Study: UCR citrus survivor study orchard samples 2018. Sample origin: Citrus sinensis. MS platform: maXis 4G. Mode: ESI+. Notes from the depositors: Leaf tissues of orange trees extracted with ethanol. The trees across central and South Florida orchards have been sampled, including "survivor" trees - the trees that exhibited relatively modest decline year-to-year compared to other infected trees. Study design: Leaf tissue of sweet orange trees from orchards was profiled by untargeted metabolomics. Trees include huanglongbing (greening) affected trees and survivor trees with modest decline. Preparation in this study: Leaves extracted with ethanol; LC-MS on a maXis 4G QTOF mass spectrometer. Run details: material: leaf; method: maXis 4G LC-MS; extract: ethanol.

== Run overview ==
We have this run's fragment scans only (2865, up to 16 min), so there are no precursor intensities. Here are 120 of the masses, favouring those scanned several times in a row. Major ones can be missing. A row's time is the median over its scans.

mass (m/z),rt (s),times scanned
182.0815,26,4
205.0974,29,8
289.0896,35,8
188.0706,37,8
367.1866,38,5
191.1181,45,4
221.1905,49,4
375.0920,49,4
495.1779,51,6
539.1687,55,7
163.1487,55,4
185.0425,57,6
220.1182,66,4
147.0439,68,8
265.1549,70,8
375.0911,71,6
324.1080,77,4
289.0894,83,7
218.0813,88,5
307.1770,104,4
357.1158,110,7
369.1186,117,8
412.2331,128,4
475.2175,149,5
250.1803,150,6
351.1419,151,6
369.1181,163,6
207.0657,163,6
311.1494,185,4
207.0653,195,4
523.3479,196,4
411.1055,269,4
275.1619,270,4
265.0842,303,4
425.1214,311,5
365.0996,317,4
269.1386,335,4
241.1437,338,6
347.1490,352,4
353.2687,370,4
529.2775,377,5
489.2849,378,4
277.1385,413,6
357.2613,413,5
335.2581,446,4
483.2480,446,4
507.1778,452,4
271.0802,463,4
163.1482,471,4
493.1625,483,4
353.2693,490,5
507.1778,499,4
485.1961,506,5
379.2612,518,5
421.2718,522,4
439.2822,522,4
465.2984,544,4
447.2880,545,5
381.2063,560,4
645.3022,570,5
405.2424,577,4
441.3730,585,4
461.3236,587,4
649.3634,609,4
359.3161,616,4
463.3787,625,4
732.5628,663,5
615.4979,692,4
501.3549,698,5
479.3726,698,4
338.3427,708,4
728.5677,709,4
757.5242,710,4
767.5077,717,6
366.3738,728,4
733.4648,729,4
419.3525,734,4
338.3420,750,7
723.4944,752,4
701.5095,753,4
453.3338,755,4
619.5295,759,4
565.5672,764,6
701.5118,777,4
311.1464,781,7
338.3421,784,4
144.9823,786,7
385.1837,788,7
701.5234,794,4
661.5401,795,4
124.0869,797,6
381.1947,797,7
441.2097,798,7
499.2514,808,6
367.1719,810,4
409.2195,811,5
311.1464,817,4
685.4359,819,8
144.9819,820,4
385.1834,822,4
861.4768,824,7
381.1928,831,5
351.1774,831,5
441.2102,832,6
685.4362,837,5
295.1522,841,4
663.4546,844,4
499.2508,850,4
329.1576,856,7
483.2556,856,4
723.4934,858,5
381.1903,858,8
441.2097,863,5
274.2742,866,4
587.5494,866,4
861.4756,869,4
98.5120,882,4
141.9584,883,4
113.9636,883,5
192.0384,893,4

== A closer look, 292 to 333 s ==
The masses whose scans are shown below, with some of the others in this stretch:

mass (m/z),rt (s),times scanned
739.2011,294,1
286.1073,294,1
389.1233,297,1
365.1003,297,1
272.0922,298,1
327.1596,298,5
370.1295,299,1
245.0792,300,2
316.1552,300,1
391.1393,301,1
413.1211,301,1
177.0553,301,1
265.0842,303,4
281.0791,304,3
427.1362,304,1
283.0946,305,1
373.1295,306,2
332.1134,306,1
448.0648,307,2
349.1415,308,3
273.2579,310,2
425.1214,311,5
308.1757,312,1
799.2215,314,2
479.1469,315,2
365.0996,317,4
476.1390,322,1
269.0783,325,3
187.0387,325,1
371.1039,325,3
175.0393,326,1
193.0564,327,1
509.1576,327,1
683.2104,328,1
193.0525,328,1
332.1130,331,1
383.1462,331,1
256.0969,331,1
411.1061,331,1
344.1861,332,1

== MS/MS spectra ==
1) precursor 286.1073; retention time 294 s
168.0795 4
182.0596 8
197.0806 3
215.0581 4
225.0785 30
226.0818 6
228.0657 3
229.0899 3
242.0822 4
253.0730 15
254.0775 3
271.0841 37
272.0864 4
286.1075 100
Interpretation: C16H16NO4+; most likely C16H15NO4 as [M+H]+. No structure assigned. (p = 0.97).
Fragment ions: 286.1075 = precursor; 271.0841 = C15H13NO4+•; 253.0730 = C15H11NO3+•; 228.0657 = C13H10NO3+ loss of C3H6O; 225.0785 = C14H11NO2+•; 215.0581 = C12H9NO3+•; 197.0806 = C10H13O4+ loss of C6H3N; 182.0596 = C12H8NO+
Structure candidates for C16H15NO4 [M+H]+, most likely first: Arborinine, COc1cc2c(c(O)c1OC)c(=O)c1ccccc1n2C 0.12; 2-hydroxy-1,3-dimethoxy-10-methylacridin-9-one, COc1cc2c(c(OC)c1O)c(=O)c1ccccc1n2C 0.03; not listed 0.85

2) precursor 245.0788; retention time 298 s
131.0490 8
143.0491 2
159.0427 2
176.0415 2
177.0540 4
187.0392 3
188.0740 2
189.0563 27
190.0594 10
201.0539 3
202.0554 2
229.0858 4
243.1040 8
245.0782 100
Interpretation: Best ion formula, uncertain: C12H14NaO4+. This scan alone may not settle the call.

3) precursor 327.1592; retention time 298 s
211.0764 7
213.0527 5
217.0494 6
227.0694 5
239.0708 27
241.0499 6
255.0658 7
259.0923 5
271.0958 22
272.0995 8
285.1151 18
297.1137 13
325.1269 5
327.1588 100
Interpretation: The ion is C20H23O4+. This scan alone may not settle the call.

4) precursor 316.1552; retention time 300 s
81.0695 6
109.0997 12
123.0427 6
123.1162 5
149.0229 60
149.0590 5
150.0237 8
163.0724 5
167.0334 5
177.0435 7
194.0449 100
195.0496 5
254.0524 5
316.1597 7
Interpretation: The ion is C18H22NO4+. (p = 0.95).
Fragment ions: 194.0449 = C9H8NO4+; 167.0334 = C8H7O4+; 149.0590 = C9H9O2+; 149.0229 = C8H5O3+; 123.1162 = C9H15+; 81.0695 = C6H9+

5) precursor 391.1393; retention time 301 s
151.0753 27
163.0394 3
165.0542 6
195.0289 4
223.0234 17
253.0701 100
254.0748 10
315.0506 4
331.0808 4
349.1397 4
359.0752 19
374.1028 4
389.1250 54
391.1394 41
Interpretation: C20H23O8+; most likely C20H22O8 as [M+H]+. No structure assigned. (p = 0.85).
Fragment ions: 391.1394 = precursor; 331.0808 = C17H15O7+ loss of C3H8O; 253.0701 = C12H13O6+; 223.0234 = C10H7O6+; 165.0542 = C9H9O3+; 151.0753 = C9H11O2+

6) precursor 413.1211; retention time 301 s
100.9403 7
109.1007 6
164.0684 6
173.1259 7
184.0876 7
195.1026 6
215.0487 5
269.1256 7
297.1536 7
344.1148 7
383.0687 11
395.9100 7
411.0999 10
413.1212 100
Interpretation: Elutes with scan 5, and the two masses fit one molecule, C20H22O8, as [M+H]+ there and [M+Na]+ here. So this ion is probably C20H22NaO8+.

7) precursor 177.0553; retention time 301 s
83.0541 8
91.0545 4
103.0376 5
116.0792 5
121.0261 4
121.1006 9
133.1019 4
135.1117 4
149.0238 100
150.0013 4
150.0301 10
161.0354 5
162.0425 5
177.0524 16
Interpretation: The ion is C10H9O3+. This scan alone may not settle the call. (p = 0.97).
Fragment ions: 149.0238 = C8H5O3+ loss of C2H4
Structure candidates for C10H10O4 [M+H-H2O]+, most likely first: Monoethyl phthalate, CCOC(=O)c1ccccc1C(=O)O 0.32; not listed 0.68

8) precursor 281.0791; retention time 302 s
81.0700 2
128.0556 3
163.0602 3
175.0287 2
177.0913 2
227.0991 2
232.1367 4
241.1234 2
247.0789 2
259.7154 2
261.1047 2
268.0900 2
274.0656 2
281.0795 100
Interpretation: Best ion formula, uncertain: C15H14NaO4+. This scan alone may not settle the call.

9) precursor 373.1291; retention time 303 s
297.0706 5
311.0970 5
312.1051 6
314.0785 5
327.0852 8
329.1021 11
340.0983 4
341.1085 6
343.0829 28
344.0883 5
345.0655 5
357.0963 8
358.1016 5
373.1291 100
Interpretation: C20H21O7+; most likely C20H20O7 as [M+H]+. No structure assigned.

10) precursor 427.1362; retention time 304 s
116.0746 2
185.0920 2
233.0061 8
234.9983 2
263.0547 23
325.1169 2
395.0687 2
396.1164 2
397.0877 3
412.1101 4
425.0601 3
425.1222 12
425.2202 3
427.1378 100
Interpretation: Best ion formula, uncertain: C21H24NaO8+. (p = 0.85).
Fragment ions: 427.1378 = precursor; 263.0547 = C13H11O6+; 233.0061 = C9H6NaO6+
Structure candidates for C21H24O8 [M+Na]+, most likely first: Citromitin, COc1ccc(C2CC(=O)c3c(OC)c(OC)c(OC)c(OC)c3O2)cc1OC 0.14; COCOc1ccc(C=CC(=O)c2c(O)cc(OCOC)cc2OCOC)cc1 0.03; not listed 0.83

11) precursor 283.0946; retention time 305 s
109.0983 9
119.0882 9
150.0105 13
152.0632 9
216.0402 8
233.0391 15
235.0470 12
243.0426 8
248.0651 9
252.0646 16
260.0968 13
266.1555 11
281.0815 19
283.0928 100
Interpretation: The ion is C15H16NaO4+. Another ion of the same compound would help confirm this.

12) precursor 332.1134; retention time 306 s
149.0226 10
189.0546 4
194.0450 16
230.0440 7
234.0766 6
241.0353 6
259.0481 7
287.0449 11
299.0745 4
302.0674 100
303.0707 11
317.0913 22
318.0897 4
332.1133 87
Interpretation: The ion is C17H18NO6+.

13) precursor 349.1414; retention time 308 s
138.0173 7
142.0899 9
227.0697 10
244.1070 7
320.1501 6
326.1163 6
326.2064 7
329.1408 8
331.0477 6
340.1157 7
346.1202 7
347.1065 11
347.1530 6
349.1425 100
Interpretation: Best ion formula, uncertain: C20H22NaO4+. Another ion of the same compound would help confirm this.

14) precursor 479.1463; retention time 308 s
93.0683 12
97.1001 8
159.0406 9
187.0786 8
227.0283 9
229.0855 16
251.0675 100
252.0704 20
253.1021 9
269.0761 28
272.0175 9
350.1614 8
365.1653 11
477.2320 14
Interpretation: The ion is C28H24NaO6+. This scan alone may not settle the call. (p = 0.92).
Fragment ions: 253.1021 = C20H13+; 251.0675 = C14H12NaO3+; 229.0855 = C14H13O3+

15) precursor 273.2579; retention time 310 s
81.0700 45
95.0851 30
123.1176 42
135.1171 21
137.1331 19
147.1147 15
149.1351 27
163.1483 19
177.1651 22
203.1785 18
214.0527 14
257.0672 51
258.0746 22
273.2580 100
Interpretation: The ion is C20H33+.

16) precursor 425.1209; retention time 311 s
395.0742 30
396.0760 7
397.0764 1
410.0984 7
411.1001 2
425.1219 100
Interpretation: Likely Nobiletin, COc1ccc(-c2cc(=O)c3c(OC)c(OC)c(OC)c(OC)c3o2)cc1OC (C21H22O8, [M+Na]+). (p = 0.72). Likely class: Flavonoids.
Fragment ions: 425.1219 = precursor; 410.0984 = C20H19NaO8+•; 395.0742 = C19H16NaO8+ loss of C2H6
Structure candidates for C21H22O8 [M+Na]+, most likely first: Nobiletin, COc1ccc(-c2cc(=O)c3c(OC)c(OC)c(OC)c(OC)c3o2)cc1OC 0.72; not listed 0.28

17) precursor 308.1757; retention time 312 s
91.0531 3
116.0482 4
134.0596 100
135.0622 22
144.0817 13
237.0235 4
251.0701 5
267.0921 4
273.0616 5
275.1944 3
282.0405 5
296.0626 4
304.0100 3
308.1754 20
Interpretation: C19H22N3O+; most likely C19H21N3O as [M+H]+. No structure assigned. (p = 0.91).
Fragment ions: 308.1754 = precursor; 144.0817 = C10H10N+; 134.0596 = C8H8NO+
Structure candidates for C19H21N3O [M+H]+, most likely first: Evodiamide, CNc1ccccc1C(=O)N(C)CCc1c[nH]c2ccccc12 0.38; not listed 0.62

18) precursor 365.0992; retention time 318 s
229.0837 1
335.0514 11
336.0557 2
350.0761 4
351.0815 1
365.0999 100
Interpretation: Tentatively 6-Demethoxytangeretin, COc1ccc(-c2cc(=O)c3c(OC)cc(OC)c(OC)c3o2)cc1 or a related isomer (C19H18O6, [M+Na]+). (p = 0.62). Likely class: Flavonoids.
Fragment ions: 365.0999 = precursor; 350.0761 = C18H15NaO6+•; 335.0514 = C17H12NaO6+ loss of C2H6; 229.0837 = C12H14NaO3+

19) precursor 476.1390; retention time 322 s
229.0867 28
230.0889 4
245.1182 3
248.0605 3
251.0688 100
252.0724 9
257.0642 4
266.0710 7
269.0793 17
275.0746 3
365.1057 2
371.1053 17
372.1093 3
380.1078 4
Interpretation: No confident formula. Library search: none.

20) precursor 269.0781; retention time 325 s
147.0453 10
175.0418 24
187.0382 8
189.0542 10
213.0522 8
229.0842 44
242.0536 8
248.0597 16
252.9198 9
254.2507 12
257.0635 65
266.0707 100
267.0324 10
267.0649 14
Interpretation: Best ion formula, uncertain: C14H14NaO4+. This scan alone may not settle the call. Some main peaks are unassigned, so the spectrum may be mixed.

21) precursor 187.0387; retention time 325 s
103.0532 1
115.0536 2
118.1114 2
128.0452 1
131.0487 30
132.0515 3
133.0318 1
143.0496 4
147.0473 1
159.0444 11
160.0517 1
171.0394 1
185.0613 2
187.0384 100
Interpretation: Tentatively angelicin, O=c1ccc2ccc3occc3c2o1 or a related isomer (C11H6O3, [M+H]+). This scan alone may not settle the call. (p = 0.54).
Fragment ions: 187.0384 = precursor; 159.0444 = C10H7O2+ loss of CO; 143.0496 = C10H7O+ loss of CO2; 131.0487 = C9H7O+ loss of C2O2; 115.0536 = C9H7+ loss of C2O3
Structure candidates for C11H6O3 [M+H]+, most likely first: O=c1cc2ccoc3ccoc(c1)c23 0.04; angelicin, O=c1ccc2ccc3occc3c2o1 0.04; furo[2,3-g]chromen-6-one, O=c1ccc2cc3occc3cc2o1 0.03; Psoralen, O=c1ccc2cc3ccoc3cc2o1 0.03; Bakuchicin, O=c1ccc2c(ccc3ccoc32)o1 0.03; not listed 0.83

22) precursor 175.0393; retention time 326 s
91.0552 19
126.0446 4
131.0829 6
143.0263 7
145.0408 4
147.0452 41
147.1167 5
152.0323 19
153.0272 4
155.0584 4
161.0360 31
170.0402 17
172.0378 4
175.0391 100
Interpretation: The ion is C10H7O3+. This scan alone may not settle the call.

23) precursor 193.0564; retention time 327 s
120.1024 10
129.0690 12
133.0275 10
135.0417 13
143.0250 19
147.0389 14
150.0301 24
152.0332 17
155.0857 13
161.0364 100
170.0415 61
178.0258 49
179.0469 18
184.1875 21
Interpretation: No confident formula. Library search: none.

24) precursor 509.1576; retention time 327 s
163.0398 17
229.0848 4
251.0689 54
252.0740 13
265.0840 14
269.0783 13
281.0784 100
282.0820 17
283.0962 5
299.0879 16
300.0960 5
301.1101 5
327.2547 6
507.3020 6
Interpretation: C29H26NaO7+; most likely C29H26O7 as [M+Na]+. No structure assigned. This scan alone may not settle the call. (p = 0.85).
Fragment ions: 299.0879 = C15H16NaO5+; 283.0962 = C17H15O4+; 281.0784 = C15H14NaO4+; 269.0783 = C14H14NaO4+; 265.0840 = C15H14NaO3+; 163.0398 = C9H7O3+

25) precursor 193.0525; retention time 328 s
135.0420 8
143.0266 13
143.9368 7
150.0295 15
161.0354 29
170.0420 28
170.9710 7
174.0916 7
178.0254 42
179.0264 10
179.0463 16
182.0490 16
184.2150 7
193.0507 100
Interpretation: No confident formula. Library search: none.

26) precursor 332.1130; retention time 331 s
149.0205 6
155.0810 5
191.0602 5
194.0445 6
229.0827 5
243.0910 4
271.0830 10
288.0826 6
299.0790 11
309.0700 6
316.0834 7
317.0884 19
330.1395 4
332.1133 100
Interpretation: C17H18NO6+; most likely C17H17NO6 as [M+H]+. No structure assigned.

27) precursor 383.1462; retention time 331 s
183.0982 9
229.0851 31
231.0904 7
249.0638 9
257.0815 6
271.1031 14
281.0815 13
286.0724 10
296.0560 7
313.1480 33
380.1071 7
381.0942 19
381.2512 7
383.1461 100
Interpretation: Best ion formula, uncertain: C20H24NaO6+. This scan alone may not settle the call.

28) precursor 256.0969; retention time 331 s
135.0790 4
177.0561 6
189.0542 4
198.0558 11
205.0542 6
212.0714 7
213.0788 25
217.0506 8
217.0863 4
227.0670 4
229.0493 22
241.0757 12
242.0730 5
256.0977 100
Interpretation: The ion is C15H14NO3+. This scan alone may not settle the call.

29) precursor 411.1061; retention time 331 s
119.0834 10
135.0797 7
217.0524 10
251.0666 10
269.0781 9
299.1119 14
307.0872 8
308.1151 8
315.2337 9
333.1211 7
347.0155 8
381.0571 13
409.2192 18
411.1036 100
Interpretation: Best ion formula, uncertain: C20H20NaO8+. This scan alone may not settle the call.

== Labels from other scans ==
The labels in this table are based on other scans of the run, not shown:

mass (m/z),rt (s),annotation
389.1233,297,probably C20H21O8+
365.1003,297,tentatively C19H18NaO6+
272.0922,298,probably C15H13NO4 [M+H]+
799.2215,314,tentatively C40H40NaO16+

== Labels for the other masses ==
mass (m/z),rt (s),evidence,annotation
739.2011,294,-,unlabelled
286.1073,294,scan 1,probably C16H15NO4 [M+H]+
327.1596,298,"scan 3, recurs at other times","probably C20H23O4+ (perhaps background, or a peak's tail)"
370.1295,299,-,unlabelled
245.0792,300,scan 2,tentatively C12H14NaO4+
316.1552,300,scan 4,C18H22NO4+
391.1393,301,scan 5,probably C20H22O8 [M+H]+
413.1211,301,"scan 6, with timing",probably [M+Na]+ of the molecule that gives 391.1393 (C20H22O8)
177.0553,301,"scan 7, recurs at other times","probably C10H9O3+ (perhaps background, or a peak's tail)"
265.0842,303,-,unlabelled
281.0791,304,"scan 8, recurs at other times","tentatively C15H14NaO4+ (perhaps background, or a peak's tail)"
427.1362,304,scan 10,tentatively C21H24NaO8+
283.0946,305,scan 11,probably C15H16NaO4+
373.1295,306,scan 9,probably C20H20O7 [M+H]+
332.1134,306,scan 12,probably C17H18NO6+
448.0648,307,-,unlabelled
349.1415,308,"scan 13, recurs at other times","tentatively C20H22NaO4+ (perhaps background, or a peak's tail)"
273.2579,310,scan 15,probably C20H33+
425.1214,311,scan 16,"likely Nobiletin, C21H22O8 [M+Na]+"
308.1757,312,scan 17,probably C19H21N3O [M+H]+
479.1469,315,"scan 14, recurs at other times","probably C28H24NaO6+ (perhaps background, or a peak's tail)"
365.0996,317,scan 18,"tentatively 6-Demethoxytangeretin or an isomer, C19H18O6 [M+Na]+"
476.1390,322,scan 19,unlabelled
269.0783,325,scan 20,tentatively C14H14NaO4+ (the spectrum may be mixed)
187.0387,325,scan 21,"tentatively angelicin or an isomer, C11H6O3 [M+H]+"
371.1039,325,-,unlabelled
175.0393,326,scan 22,probably C10H7O3+
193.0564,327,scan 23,unlabelled
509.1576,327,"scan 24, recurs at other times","probably C29H26O7 [M+Na]+ (perhaps background, or a peak's tail)"
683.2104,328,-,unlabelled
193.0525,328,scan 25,unlabelled
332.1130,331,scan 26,probably C17H17NO6 [M+H]+
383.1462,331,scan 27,tentatively C20H24NaO6+
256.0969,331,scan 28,probably C15H14NO3+
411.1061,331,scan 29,tentatively C20H20NaO8+
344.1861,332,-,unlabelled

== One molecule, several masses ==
- At 301 s, 2 masses probably come from one molecule, C20H22O8: 391.1393 [M+H]+ and 413.1211 [M+Na]+.